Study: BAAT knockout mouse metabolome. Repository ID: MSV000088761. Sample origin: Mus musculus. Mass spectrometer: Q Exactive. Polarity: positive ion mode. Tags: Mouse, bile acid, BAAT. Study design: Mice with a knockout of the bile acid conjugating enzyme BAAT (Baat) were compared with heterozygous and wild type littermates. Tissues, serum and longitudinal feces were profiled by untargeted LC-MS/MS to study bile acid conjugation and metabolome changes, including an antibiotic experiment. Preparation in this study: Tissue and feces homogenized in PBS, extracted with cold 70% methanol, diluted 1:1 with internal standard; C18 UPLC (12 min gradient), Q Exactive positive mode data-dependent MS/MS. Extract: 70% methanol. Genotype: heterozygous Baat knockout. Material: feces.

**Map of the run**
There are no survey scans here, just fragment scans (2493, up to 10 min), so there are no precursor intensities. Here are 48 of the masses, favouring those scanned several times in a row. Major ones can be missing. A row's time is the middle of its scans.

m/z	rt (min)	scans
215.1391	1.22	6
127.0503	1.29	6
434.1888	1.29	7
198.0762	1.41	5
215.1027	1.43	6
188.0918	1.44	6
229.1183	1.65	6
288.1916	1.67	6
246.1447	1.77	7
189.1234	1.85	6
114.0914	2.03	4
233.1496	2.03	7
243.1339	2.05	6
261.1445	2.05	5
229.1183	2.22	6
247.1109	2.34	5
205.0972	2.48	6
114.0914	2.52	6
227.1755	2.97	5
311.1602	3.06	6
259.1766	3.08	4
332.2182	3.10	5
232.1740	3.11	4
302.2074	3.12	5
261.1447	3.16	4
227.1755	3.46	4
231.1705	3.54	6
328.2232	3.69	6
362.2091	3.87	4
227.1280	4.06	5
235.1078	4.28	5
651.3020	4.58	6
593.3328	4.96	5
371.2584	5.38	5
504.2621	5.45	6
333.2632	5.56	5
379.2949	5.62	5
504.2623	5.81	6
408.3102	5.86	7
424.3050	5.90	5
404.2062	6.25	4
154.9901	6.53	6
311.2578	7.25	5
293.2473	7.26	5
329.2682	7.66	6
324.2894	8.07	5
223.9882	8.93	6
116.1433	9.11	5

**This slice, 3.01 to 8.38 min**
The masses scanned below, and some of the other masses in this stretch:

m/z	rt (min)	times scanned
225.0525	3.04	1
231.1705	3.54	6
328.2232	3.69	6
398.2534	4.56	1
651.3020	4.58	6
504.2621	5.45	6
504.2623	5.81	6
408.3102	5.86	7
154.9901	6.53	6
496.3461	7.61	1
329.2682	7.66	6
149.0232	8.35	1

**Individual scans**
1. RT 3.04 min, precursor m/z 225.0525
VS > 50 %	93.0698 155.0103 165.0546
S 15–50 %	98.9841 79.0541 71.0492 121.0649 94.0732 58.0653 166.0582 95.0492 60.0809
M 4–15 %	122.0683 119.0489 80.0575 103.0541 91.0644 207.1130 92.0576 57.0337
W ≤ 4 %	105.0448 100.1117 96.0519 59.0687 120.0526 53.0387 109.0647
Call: Fragments with one fitting formula: 121.0649 C8H9O+, 95.0492 C6H7O+, 79.0541 C6H7+, 71.0492 C4H7O+, 58.0653 C3H8N+. No formula scored well. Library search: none.

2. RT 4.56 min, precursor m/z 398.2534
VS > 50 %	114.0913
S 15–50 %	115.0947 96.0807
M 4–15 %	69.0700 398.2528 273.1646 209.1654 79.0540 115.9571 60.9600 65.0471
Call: Best ion formula, uncertain: C21H36NO6+. This ion alone may not settle the call. Confidence 0.69.

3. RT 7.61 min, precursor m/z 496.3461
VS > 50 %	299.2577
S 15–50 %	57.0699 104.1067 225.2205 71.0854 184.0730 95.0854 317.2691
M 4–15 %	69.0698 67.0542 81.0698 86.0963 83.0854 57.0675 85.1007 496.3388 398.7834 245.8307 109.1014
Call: Fragment formulas: 299.2577 C18H35O3+, 57.0699 C4H9+. Best ion formula, uncertain: C24H50NO9+. Confidence 0.86.

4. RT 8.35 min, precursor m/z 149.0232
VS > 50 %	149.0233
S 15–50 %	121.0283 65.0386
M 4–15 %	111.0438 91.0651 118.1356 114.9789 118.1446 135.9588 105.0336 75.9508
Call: Precursor loses CO to 121.0283, CO2 to 105.0336. The ion is C8H5O3+.

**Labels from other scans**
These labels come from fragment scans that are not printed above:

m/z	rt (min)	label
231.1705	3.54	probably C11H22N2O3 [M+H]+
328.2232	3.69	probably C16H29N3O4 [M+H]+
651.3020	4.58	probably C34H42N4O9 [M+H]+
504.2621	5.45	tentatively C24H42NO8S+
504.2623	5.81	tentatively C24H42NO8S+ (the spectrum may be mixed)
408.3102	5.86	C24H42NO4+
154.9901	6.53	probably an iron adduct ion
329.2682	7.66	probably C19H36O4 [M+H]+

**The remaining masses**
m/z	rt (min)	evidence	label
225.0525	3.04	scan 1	unassigned
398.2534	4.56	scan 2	tentatively C21H36NO6+
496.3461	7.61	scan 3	tentatively C24H50NO9+
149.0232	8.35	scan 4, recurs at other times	probably C8H5O3+ (perhaps background, or a peak's tail)